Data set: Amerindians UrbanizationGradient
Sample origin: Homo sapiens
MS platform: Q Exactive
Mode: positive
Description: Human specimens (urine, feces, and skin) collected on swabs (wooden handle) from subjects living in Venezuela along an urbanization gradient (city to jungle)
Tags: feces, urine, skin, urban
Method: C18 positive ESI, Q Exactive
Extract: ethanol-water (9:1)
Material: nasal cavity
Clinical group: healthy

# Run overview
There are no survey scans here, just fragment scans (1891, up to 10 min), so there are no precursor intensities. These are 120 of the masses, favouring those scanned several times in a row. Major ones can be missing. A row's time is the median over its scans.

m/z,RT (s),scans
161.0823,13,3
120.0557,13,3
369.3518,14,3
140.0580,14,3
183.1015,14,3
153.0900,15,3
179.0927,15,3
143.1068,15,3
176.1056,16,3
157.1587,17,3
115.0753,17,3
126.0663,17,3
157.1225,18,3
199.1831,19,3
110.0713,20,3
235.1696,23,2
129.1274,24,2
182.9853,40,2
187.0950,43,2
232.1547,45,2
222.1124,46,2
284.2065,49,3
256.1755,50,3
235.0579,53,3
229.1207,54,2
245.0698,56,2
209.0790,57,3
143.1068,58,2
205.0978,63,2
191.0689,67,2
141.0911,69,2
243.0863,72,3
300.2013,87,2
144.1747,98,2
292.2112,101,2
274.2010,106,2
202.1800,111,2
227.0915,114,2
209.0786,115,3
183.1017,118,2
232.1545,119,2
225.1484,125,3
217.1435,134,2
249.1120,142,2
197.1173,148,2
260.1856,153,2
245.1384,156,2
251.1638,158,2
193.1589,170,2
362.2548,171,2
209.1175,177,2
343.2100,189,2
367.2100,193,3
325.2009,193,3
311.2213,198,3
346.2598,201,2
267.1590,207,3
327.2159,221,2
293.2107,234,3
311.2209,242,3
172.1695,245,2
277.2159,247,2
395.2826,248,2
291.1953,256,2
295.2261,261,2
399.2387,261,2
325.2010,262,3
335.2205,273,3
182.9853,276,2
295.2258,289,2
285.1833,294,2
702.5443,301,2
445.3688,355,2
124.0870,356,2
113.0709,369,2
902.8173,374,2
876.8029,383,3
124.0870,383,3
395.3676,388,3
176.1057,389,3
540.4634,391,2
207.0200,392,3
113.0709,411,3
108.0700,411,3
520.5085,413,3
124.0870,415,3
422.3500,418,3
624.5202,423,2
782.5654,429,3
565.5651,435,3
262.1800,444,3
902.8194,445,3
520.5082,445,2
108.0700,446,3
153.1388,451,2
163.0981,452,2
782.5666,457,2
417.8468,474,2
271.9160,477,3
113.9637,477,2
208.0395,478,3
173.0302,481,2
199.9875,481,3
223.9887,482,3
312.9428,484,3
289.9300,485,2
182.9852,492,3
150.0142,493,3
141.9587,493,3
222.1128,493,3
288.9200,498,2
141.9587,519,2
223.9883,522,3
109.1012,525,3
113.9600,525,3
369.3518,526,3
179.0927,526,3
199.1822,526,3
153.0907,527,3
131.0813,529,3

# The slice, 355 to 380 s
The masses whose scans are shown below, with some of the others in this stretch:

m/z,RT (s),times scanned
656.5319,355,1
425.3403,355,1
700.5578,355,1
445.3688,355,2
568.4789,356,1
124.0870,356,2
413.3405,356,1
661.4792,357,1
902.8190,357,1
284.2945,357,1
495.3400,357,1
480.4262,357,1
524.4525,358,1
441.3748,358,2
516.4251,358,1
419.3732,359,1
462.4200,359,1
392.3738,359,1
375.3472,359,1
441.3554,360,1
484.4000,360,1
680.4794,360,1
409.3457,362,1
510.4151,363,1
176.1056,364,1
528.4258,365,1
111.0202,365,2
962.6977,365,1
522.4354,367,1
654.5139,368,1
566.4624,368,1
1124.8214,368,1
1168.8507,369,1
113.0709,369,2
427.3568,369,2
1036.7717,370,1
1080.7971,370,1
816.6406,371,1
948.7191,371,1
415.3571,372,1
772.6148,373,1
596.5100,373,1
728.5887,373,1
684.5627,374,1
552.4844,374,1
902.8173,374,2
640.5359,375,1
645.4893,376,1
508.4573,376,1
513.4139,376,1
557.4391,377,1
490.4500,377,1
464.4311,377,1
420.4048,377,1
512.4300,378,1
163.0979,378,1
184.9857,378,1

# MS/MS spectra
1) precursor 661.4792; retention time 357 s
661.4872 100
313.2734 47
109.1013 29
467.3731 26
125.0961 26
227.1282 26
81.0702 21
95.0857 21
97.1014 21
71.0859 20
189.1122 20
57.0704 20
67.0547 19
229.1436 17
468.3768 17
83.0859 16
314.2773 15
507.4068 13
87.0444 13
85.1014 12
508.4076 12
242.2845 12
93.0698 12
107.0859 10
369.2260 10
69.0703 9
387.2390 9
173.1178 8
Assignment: Fragments with one fitting formula: 173.1178 C9H17O3+, 109.1013 C8H13+, 107.0859 C8H11+, 97.1014 C7H13+, 95.0857 C7H11+, 93.0698 C7H9+, 87.0444 C4H7O2+, 85.1014 C6H13+, 83.0859 C6H11+, 81.0702 C6H9+, 71.0859 C5H11+, 69.0703 C5H9+, 67.0547 C5H7+, 57.0704 C4H9+. Ranked ion formulas (unconfirmed): C38H65N2O7+ 0.41. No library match.

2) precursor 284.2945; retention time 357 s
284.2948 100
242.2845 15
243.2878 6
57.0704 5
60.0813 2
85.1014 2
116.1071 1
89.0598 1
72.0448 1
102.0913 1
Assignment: [M+H]+ of C18H37NO; a weak lead is N-hexadecylacetamide, CCCCCCCCCCCCCCCCNC(C)=O or something close to it. (p = 0.60).
Peak assignments:
  284.2948 = C18H38NO+ (precursor)
  242.2845 = C16H36N+
  116.1071 = C6H14NO+
  102.0913 = C5H12NO+
  85.1014 = C6H13+
  72.0448 = C3H6NO+
  60.0813 = C3H10N+
  57.0704 = C4H9+

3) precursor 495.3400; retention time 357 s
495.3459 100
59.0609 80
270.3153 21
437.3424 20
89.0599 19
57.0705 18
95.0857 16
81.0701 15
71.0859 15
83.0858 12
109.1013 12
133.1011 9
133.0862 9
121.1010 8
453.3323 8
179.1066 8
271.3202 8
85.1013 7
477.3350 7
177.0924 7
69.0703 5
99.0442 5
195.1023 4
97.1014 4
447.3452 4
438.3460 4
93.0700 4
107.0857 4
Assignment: Fragments with one fitting formula: 133.1011 C10H13+, 133.0862 C6H13O3+, 109.1013 C8H13+, 99.0442 C5H7O2+, 97.1014 C7H13+, 95.0857 C7H11+, 93.0700 C7H9+, 89.0599 C4H9O2+, 85.1013 C6H13+, 83.0858 C6H11+, 81.0701 C6H9+, 71.0859 C5H11+, 69.0703 C5H9+, 59.0609 C2H7N2+, 57.0705 C4H9+. Formula: undetermined. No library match.

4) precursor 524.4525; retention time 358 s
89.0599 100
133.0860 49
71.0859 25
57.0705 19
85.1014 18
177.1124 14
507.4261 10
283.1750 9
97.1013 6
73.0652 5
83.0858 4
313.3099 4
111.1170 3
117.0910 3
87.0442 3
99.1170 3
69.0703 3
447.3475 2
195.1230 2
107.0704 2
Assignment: [M+NH4]+ of C28H58O7; a weak lead is CCCCCCCCCCCCCCCCOCCOCCOCCOCCOCCOCCO or something close to it. (p = 0.56).
Peak assignments:
  507.4261 = C28H59O7+
  283.1750 = C12H27O7+
  97.1013 = C7H13+
  85.1014 = C6H13+
  83.0858 = C6H11+
  73.0652 = C4H9O+
  71.0859 = C5H11+
  57.0705 = C4H9+

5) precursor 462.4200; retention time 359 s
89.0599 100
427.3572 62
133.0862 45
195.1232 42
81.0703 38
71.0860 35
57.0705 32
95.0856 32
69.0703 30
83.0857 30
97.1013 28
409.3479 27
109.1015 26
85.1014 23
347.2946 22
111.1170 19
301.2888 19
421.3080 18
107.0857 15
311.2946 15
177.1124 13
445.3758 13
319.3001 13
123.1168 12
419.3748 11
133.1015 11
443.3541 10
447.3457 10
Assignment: Fragments with one fitting formula: 133.1015 C10H13+, 133.0862 C6H13O3+, 123.1168 C9H15+, 111.1170 C8H15+, 109.1015 C8H13+, 107.0857 C8H11+, 97.1013 C7H13+, 95.0856 C7H11+, 89.0599 C4H9O2+, 85.1014 C6H13+, 83.0857 C6H11+, 81.0703 C6H9+, 71.0860 C5H11+, 69.0703 C5H9+, 57.0705 C4H9+. Formula: undetermined. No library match.

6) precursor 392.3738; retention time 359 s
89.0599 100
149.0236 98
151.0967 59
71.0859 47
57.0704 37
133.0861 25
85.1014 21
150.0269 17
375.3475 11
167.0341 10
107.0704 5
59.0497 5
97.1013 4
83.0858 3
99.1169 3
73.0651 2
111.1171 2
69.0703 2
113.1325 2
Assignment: [M+NH4]+ of C22H46O4; a weak lead is 2-[2-(2-hexadecoxyethoxy)ethoxy]ethanol, CCCCCCCCCCCCCCCCOCCOCCOCCO or something close to it. (p = 0.53).
Peak assignments:
  375.3475 = C22H47O4+
  151.0967 = C6H15O4+
  107.0704 = C4H11O3+
  85.1014 = C6H13+
  71.0859 = C5H11+
  59.0497 = C3H7O+
  57.0704 = C4H9+

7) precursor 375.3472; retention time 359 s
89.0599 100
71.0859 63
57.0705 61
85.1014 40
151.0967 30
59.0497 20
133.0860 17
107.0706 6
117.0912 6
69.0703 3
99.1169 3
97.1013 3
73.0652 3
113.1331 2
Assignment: Elutes with scan 6, and together they fit one molecule, C22H46O4, as [M+NH4]+ there and [M+H]+ here. That would make the ion C22H47O4+.
Peak assignments:
  151.0967 = C6H15O4+
  117.0912 = C6H13O2+
  107.0706 = C4H11O3+
  85.1014 = C6H13+
  71.0859 = C5H11+
  59.0497 = C3H7O+
  57.0705 = C4H9+
Chance of each structure for C22H46O4 [M+H]+:
  2-[2-[2-(11-methyldodecoxy)propoxy]propoxy]propan-1-ol, CC(C)CCCCCCCCCCOC(C)COC(C)COC(C)CO, p=0.09
  CCCCCCCCCCCCCOCC(C)OCC(C)OCC(C)O (in silico), p=0.07
  something else, p=0.84

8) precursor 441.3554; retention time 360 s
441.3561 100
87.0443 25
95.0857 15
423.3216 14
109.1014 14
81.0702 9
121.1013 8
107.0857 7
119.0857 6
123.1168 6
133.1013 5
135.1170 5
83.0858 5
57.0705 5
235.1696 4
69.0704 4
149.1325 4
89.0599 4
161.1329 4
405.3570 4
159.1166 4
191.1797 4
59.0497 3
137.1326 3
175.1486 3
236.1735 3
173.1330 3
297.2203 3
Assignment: C24H50NaO5+; most likely C24H50O5 as [M+Na]+. No structure assigned. (p = 0.91). Class: Organooxygen compounds. This ion alone may not settle the call.
Peak assignments:
  441.3561 = C24H50NaO5+ (precursor)
  405.3570 = C23H49O5+
  191.1797 = C14H23+
  175.1486 = C13H19+
  173.1330 = C13H17+
  161.1329 = C12H17+
  159.1166 = C12H15+
  149.1325 = C11H17+
  137.1326 = C10H17+
  135.1170 = C10H15+
  133.1013 = C10H13+
  123.1168 = C9H15+
  119.0857 = C9H11+
  109.1014 = C8H13+
  107.0857 = C8H11+
  95.0857 = C7H11+
  87.0443 = C4H7O2+
  83.0858 = C6H11+
  81.0702 = C6H9+
  69.0704 = C5H9+
  59.0497 = C3H7O+
  57.0705 = C4H9+

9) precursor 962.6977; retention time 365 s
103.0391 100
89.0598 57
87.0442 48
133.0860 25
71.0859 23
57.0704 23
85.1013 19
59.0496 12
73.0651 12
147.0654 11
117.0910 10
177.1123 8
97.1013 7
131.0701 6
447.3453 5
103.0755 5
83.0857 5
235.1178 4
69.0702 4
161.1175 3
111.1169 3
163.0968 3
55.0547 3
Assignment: C48H100NO17+; most likely C48H96O17 as [M+NH4]+. No structure assigned. (p = 0.84).
Peak assignments:
  447.3453 = C28H47O4+
  235.1178 = C10H19O6+
  177.1123 = C8H17O4+
  147.0654 = C6H11O4+
  133.0860 = C6H13O3+
  131.0701 = C6H11O3+
  117.0910 = C6H13O2+
  103.0755 = C5H11O2+
  103.0391 = C4H7O3+
  97.1013 = C7H13+
  89.0598 = C4H9O2+
  87.0442 = C4H7O2+
  85.1013 = C6H13+
  83.0857 = C6H11+
  73.0651 = C4H9O+
  71.0859 = C5H11+
  59.0496 = C3H7O+
  57.0704 = C4H9+
Chance of each structure for C48H96O17 [M+NH4]+:
  CCCCCCCCCCCCCCCCCCOCCOCCOCCOCCOCCOCCOCCOCCOCCOCCOCCOCCOCCOCCOCC(=O)O (in silico), p=0.12
  something else, p=0.88

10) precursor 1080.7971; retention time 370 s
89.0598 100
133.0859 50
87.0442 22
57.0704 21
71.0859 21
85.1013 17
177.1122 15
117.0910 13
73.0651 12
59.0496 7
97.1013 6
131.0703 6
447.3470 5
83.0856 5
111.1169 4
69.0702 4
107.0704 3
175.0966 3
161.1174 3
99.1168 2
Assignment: C54H114NO19+; most likely C54H110O19 as [M+NH4]+. No structure assigned. (p = 0.94). Class: Organooxygen compounds.
Peak assignments:
  447.3470 = C28H47O4+
  177.1122 = C8H17O4+
  133.0859 = C6H13O3+
  131.0703 = C6H11O3+
  117.0910 = C6H13O2+
  111.1169 = C8H15+
  97.1013 = C7H13+
  89.0598 = C4H9O2+
  87.0442 = C4H7O2+
  85.1013 = C6H13+
  83.0856 = C6H11+
  73.0651 = C4H9O+
  71.0859 = C5H11+
  59.0496 = C3H7O+
  57.0704 = C4H9+
Chance of each structure for C54H110O19 [M+NH4]+:
  CCCCCCCCCCCCCCCCCCOCCOCCOCCOCCOCCOCCOCCOCCOCCOCCOCCOCCOCCOCCOCCOCCOCCOCCO, p=0.44
  something else, p=0.56

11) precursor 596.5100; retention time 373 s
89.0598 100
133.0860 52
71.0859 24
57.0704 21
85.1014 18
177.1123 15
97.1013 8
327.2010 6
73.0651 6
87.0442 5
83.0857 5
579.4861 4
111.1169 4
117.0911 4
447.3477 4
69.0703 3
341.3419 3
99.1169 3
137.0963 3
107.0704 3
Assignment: [M+NH4]+ of C32H66O8; a weak lead is CCCCCCCCCCCCCCCCCCOCCOCCOCCOCCOCCOCCOCCO or something close to it. (p = 0.51). Class: Organooxygen compounds.
Peak assignments:
  579.4861 = C32H67O8+
  327.2010 = C14H31O8+
  117.0911 = C6H13O2+
  111.1169 = C8H15+
  97.1013 = C7H13+
  87.0442 = C4H7O2+
  85.1014 = C6H13+
  83.0857 = C6H11+
  73.0651 = C4H9O+
  71.0859 = C5H11+
  57.0704 = C4H9+

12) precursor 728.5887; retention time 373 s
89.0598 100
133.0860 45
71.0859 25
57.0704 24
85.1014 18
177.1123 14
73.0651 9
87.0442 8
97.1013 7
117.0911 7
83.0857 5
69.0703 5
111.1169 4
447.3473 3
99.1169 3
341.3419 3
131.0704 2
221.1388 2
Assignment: [M+NH4]+ of C38H78O11; a weak lead is CCCCCCCCCCCCCCCCCCOCCOCCOCCOCCOCCOCCOCCOCCOCCOCCO or something close to it. (p = 0.70). Class: Organooxygen compounds.
Peak assignments:
  117.0911 = C6H13O2+
  111.1169 = C8H15+
  97.1013 = C7H13+
  87.0442 = C4H7O2+
  85.1014 = C6H13+
  83.0857 = C6H11+
  73.0651 = C4H9O+
  71.0859 = C5H11+
  69.0703 = C5H9+
  57.0704 = C4H9+

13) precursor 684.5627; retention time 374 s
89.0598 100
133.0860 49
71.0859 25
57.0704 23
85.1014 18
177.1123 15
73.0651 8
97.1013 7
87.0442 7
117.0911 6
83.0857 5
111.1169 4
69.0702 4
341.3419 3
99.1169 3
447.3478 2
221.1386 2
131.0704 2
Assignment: [M+NH4]+ of C36H74O10; a weak lead is CCCCCCCCCCCCCCCCCCOCCOCCOCCOCCOCCOCCOCCOCCOCCO or something close to it. (p = 0.56). Class: Organooxygen compounds.
Peak assignments:
  117.0911 = C6H13O2+
  111.1169 = C8H15+
  97.1013 = C7H13+
  87.0442 = C4H7O2+
  85.1014 = C6H13+
  83.0857 = C6H11+
  73.0651 = C4H9O+
  71.0859 = C5H11+
  57.0704 = C4H9+

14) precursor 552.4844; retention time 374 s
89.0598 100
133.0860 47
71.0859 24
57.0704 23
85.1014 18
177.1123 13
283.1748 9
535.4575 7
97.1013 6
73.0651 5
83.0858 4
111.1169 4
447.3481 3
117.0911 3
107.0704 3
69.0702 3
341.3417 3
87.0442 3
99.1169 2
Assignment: [M+NH4]+ of C30H62O7; a weak lead is CCCCCCCCCCCCCCCCCCOCCOCCOCCOCCOCCOCCO or something close to it. (p = 0.67). Class: Organooxygen compounds.
Peak assignments:
  535.4575 = C30H63O7+
  283.1748 = C12H27O7+
  97.1013 = C7H13+
  85.1014 = C6H13+
  83.0858 = C6H11+
  73.0651 = C4H9O+
  71.0859 = C5H11+
  57.0704 = C4H9+

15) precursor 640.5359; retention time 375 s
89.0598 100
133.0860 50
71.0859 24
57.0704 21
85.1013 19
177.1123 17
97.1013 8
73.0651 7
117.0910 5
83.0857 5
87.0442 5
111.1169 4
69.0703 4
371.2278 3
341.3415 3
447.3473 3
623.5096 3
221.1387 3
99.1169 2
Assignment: [M+NH4]+ of C34H70O9; a weak lead is CCCCCCCCCCCCCCCCCCOCCOCCOCCOCCOCCOCCOCCOCCO or something close to it. (p = 0.62). Class: Organooxygen compounds.
Peak assignments:
  117.0910 = C6H13O2+
  111.1169 = C8H15+
  97.1013 = C7H13+
  87.0442 = C4H7O2+
  85.1013 = C6H13+
  83.0857 = C6H11+
  73.0651 = C4H9O+
  71.0859 = C5H11+
  57.0704 = C4H9+

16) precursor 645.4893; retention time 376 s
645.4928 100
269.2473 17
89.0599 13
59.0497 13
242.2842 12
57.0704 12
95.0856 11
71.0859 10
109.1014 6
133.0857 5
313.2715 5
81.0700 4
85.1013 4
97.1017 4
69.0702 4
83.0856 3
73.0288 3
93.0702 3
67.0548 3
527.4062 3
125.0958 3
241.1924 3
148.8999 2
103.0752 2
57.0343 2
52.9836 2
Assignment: Elutes with scan 15, and together they fit one molecule, C34H70O9, as [M+NH4]+ there and [M+Na]+ here. Without that clue: Fragments with one fitting formula: 109.1014 C8H13+, 97.1017 C7H13+, 95.0856 C7H11+, 93.0702 C7H9+, 89.0599 C4H9O2+, 85.1013 C6H13+, 83.0856 C6H11+, 81.0700 C6H9+, 73.0288 C3H5O2+, 71.0859 C5H11+, 69.0702 C5H9+, 67.0548 C5H7+, 59.0497 C3H7O+, 57.0704 C4H9+, 57.0343 C3H5O+. Formula: undetermined. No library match.

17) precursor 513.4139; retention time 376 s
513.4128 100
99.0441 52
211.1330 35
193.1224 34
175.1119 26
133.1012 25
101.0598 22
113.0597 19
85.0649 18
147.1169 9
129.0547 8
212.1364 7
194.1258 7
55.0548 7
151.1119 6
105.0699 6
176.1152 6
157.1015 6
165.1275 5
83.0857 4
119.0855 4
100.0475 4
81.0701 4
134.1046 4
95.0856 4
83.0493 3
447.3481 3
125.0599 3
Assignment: Ion formula probably C28H58NaO6+. This ion alone may not settle the call. (p = 0.62).
Peak assignments:
  513.4128 = C28H58NaO6+ (precursor)
  211.1330 = C12H19O3+
  193.1224 = C12H17O2+
  175.1119 = C12H15O+
  165.1275 = C11H17O+
  157.1015 = C12H13+
  151.1119 = C10H15O+
  147.1169 = C11H15+
  133.1012 = C10H13+
  129.0547 = C6H9O3+
  125.0599 = C7H9O2+
  119.0855 = C9H11+
  113.0597 = C6H9O2+
  105.0699 = C8H9+
  101.0598 = C5H9O2+
  99.0441 = C5H7O2+
  95.0856 = C7H11+
  85.0649 = C5H9O+
  83.0857 = C6H11+
  83.0493 = C5H7O+
  81.0701 = C6H9+
  55.0548 = C4H7+

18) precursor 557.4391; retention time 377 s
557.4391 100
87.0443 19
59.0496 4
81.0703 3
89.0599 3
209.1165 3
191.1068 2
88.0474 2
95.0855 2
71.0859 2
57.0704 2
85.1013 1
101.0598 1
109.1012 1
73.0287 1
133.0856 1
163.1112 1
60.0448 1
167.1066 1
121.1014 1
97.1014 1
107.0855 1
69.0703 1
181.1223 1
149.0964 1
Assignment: Elutes with scan 14, and the two masses fit one molecule, C30H62O7, as [M+NH4]+ there and [M+Na]+ here. [M+Na]+ of C30H62O7; a weak lead is CCCCCCCCCCCCCCCCCCOCCOCCOCCOCCOCCOCCO or something close to it. (p = 0.58). Class: Organooxygen compounds. This ion alone may not settle the call.
Peak assignments:
  557.4391 = C30H62NaO7+ (precursor)
  209.1165 = C12H17O3+
  191.1068 = C12H15O2+
  109.1012 = C8H13+
  101.0598 = C5H9O2+
  95.0855 = C7H11+
  87.0443 = C4H7O2+
  85.1013 = C6H13+
  81.0703 = C6H9+
  71.0859 = C5H11+
  59.0496 = C3H7O+
  57.0704 = C4H9+

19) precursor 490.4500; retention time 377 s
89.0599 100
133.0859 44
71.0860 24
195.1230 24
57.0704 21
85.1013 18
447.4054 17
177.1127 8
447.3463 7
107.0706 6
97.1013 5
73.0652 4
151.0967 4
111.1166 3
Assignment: Fragments with one fitting formula: 107.0706 C4H11O3+, 89.0599 C4H9O2+, 85.1013 C6H13+, 71.0860 C5H11+, 57.0704 C4H9+. Formula: undetermined. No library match.

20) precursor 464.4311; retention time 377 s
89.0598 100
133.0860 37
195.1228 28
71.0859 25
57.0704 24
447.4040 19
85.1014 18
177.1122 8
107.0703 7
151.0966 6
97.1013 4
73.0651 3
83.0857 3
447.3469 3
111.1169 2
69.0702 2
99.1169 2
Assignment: [M+NH4]+ of C26H54O5; a weak lead is 2-[2-[2-(2-octadecoxyethoxy)ethoxy]ethoxy]ethanol, CCCCCCCCCCCCCCCCCCOCCOCCOCCOCCO or something close to it. (p = 0.68).
Peak assignments:
  447.4040 = C26H55O5+
  195.1228 = C8H19O5+
  151.0966 = C6H15O4+
  107.0703 = C4H11O3+
  97.1013 = C7H13+
  85.1014 = C6H13+
  71.0859 = C5H11+
  57.0704 = C4H9+

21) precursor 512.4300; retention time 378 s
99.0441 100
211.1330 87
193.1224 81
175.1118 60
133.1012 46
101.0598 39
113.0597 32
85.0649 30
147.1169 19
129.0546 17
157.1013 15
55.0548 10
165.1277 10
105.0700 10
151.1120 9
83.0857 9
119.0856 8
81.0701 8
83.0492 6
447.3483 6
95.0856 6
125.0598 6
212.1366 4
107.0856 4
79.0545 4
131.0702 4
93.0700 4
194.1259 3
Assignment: C30H58NO5+; most likely C30H54O5 as [M+NH4]+. No structure assigned. (p = 0.78).
Peak assignments:
  211.1330 = C12H19O3+
  193.1224 = C12H17O2+
  175.1118 = C12H15O+
  165.1277 = C11H17O+
  157.1013 = C12H13+
  151.1120 = C10H15O+
  147.1169 = C11H15+
  133.1012 = C10H13+
  129.0546 = C6H9O3+
  125.0598 = C7H9O2+
  119.0856 = C9H11+
  113.0597 = C6H9O2+
  105.0700 = C8H9+
  101.0598 = C5H9O2+
  99.0441 = C5H7O2+
  95.0856 = C7H11+
  85.0649 = C5H9O+
  83.0857 = C6H11+
  83.0492 = C5H7O+
  81.0701 = C6H9+
  55.0548 = C4H7+

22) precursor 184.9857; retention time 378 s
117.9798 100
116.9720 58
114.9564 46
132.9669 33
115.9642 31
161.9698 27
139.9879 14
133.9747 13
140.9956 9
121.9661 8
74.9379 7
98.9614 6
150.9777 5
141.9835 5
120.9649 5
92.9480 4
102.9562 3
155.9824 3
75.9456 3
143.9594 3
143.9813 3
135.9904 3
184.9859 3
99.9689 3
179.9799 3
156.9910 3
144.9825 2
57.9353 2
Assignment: Reads as inorganic or metal-containing ion. (p = 0.80)

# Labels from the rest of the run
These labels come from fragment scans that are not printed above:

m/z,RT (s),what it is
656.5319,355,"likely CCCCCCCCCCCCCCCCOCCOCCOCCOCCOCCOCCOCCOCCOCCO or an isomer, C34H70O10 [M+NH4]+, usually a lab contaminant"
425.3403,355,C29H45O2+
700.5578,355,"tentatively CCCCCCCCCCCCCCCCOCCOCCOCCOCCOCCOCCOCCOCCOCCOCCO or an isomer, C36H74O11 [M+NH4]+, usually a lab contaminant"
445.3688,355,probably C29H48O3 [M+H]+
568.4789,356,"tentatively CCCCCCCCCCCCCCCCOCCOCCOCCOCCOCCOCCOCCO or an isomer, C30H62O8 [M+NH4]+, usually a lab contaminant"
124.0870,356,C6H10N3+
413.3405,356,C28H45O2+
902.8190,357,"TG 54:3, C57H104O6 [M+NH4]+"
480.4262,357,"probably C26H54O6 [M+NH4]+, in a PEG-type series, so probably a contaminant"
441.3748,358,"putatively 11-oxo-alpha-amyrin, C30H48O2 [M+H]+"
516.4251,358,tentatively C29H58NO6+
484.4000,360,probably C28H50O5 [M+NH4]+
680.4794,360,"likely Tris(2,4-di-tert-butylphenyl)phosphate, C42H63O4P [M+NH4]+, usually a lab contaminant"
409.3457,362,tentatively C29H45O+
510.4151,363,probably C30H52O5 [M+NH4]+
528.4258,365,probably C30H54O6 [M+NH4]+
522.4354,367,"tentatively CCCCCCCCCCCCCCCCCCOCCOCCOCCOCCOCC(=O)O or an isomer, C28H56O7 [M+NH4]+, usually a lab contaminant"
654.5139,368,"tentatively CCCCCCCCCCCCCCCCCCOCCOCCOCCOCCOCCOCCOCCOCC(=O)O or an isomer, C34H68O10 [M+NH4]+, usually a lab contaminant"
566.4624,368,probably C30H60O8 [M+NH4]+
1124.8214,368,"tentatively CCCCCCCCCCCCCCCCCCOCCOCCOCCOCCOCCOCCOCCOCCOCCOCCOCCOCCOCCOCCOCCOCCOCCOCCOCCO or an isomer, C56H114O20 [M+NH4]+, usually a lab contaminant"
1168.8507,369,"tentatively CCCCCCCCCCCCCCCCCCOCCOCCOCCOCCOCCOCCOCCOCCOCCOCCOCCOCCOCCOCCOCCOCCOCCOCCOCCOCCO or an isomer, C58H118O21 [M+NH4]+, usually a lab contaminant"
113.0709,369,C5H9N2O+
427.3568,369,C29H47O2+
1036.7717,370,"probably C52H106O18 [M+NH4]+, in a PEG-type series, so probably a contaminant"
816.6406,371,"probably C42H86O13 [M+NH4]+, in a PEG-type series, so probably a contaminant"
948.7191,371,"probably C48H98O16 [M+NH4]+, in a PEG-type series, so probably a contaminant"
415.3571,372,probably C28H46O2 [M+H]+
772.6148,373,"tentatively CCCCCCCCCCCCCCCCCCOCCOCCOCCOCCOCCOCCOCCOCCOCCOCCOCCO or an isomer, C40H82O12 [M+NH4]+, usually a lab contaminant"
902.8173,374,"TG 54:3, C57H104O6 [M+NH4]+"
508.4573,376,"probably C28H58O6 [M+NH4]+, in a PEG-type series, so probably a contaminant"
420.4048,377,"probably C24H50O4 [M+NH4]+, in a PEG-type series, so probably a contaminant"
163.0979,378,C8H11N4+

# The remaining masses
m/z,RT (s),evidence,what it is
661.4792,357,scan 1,not assigned
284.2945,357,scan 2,"tentatively N-hexadecylacetamide or an isomer, C18H37NO [M+H]+"
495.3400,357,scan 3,not assigned
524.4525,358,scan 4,"tentatively CCCCCCCCCCCCCCCCOCCOCCOCCOCCOCCOCCO or an isomer, C28H58O7 [M+NH4]+, usually a lab contaminant"
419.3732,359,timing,probably [M+H]+ of the molecule that gives 441.3554 (C24H50O5)
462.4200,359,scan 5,not assigned
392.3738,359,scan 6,"tentatively 2-[2-(2-hexadecoxyethoxy)ethoxy]ethanol or an isomer, C22H46O4 [M+NH4]+, usually a lab contaminant"
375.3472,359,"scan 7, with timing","probably [M+H]+ of the molecule that gives 392.3738 (tentatively 2-[2-(2-hexadecoxyethoxy)ethoxy]ethanol or an isomer), usually a lab contaminant"
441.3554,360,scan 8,probably C24H50O5 [M+Na]+
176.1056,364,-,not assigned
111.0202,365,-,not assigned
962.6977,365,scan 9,probably C48H96O17 [M+NH4]+
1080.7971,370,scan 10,"probably C54H110O19 [M+NH4]+, in a PEG-type series, so probably a contaminant"
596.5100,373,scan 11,"tentatively CCCCCCCCCCCCCCCCCCOCCOCCOCCOCCOCCOCCOCCO or an isomer, C32H66O8 [M+NH4]+, usually a lab contaminant"
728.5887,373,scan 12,"tentatively CCCCCCCCCCCCCCCCCCOCCOCCOCCOCCOCCOCCOCCOCCOCCOCCO or an isomer, C38H78O11 [M+NH4]+, usually a lab contaminant"
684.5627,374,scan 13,"tentatively CCCCCCCCCCCCCCCCCCOCCOCCOCCOCCOCCOCCOCCOCCOCCO or an isomer, C36H74O10 [M+NH4]+, usually a lab contaminant"
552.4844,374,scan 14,"tentatively CCCCCCCCCCCCCCCCCCOCCOCCOCCOCCOCCOCCO or an isomer, C30H62O7 [M+NH4]+, usually a lab contaminant"
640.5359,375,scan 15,"tentatively CCCCCCCCCCCCCCCCCCOCCOCCOCCOCCOCCOCCOCCOCCO or an isomer, C34H70O9 [M+NH4]+, usually a lab contaminant"
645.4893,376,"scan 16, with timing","probably [M+Na]+ of the molecule that gives 640.5359 (tentatively CCCCCCCCCCCCCCCCCCOCCOCCOCCOCCOCCOCCOCCOCCO or an isomer), usually a lab contaminant"
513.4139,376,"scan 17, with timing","probably [M+Na]+ of the molecule that gives 508.4573 (C28H58O6), in a PEG-type series, so probably a contaminant"
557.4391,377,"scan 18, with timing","probably [M+Na]+ of the molecule that gives 552.4844 (tentatively CCCCCCCCCCCCCCCCCCOCCOCCOCCOCCOCCOCCO or an isomer), usually a lab contaminant"
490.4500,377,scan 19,not assigned
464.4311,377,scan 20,"tentatively 2-[2-[2-(2-octadecoxyethoxy)ethoxy]ethoxy]ethanol or an isomer, C26H54O5 [M+NH4]+, usually a lab contaminant"
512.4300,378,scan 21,probably C30H54O5 [M+NH4]+
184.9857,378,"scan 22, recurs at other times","probably an inorganic or metal-containing ion (perhaps background, or a peak's tail)"

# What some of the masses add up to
- At 359 s, 2 masses probably come from one molecule, tentatively 2-[2-(2-hexadecoxyethoxy)ethoxy]ethanol or an isomer (C22H46O4), usually a lab contaminant: 392.3738 [M+NH4]+ and 375.3472 [M+H]+.
- At 360 s, 2 masses probably come from one molecule, C24H50O5: 441.3554 [M+Na]+ and 419.3732 [M+H]+.
- At 374 s, 2 masses probably come from one molecule, tentatively CCCCCCCCCCCCCCCCCCOCCOCCOCCOCCOCCOCCO or an isomer (C30H62O7), usually a lab contaminant: 552.4844 [M+NH4]+ and 557.4391 [M+Na]+.
- At 375 s, 2 masses probably come from one molecule, tentatively CCCCCCCCCCCCCCCCCCOCCOCCOCCOCCOCCOCCOCCOCCO or an isomer (C34H70O9), usually a lab contaminant: 640.5359 [M+NH4]+ and 645.4893 [M+Na]+.
- At 376 s, 2 masses probably come from one molecule, C28H58O6, in a PEG-type series, so probably a contaminant: 508.4573 [M+NH4]+ and 513.4139 [M+Na]+.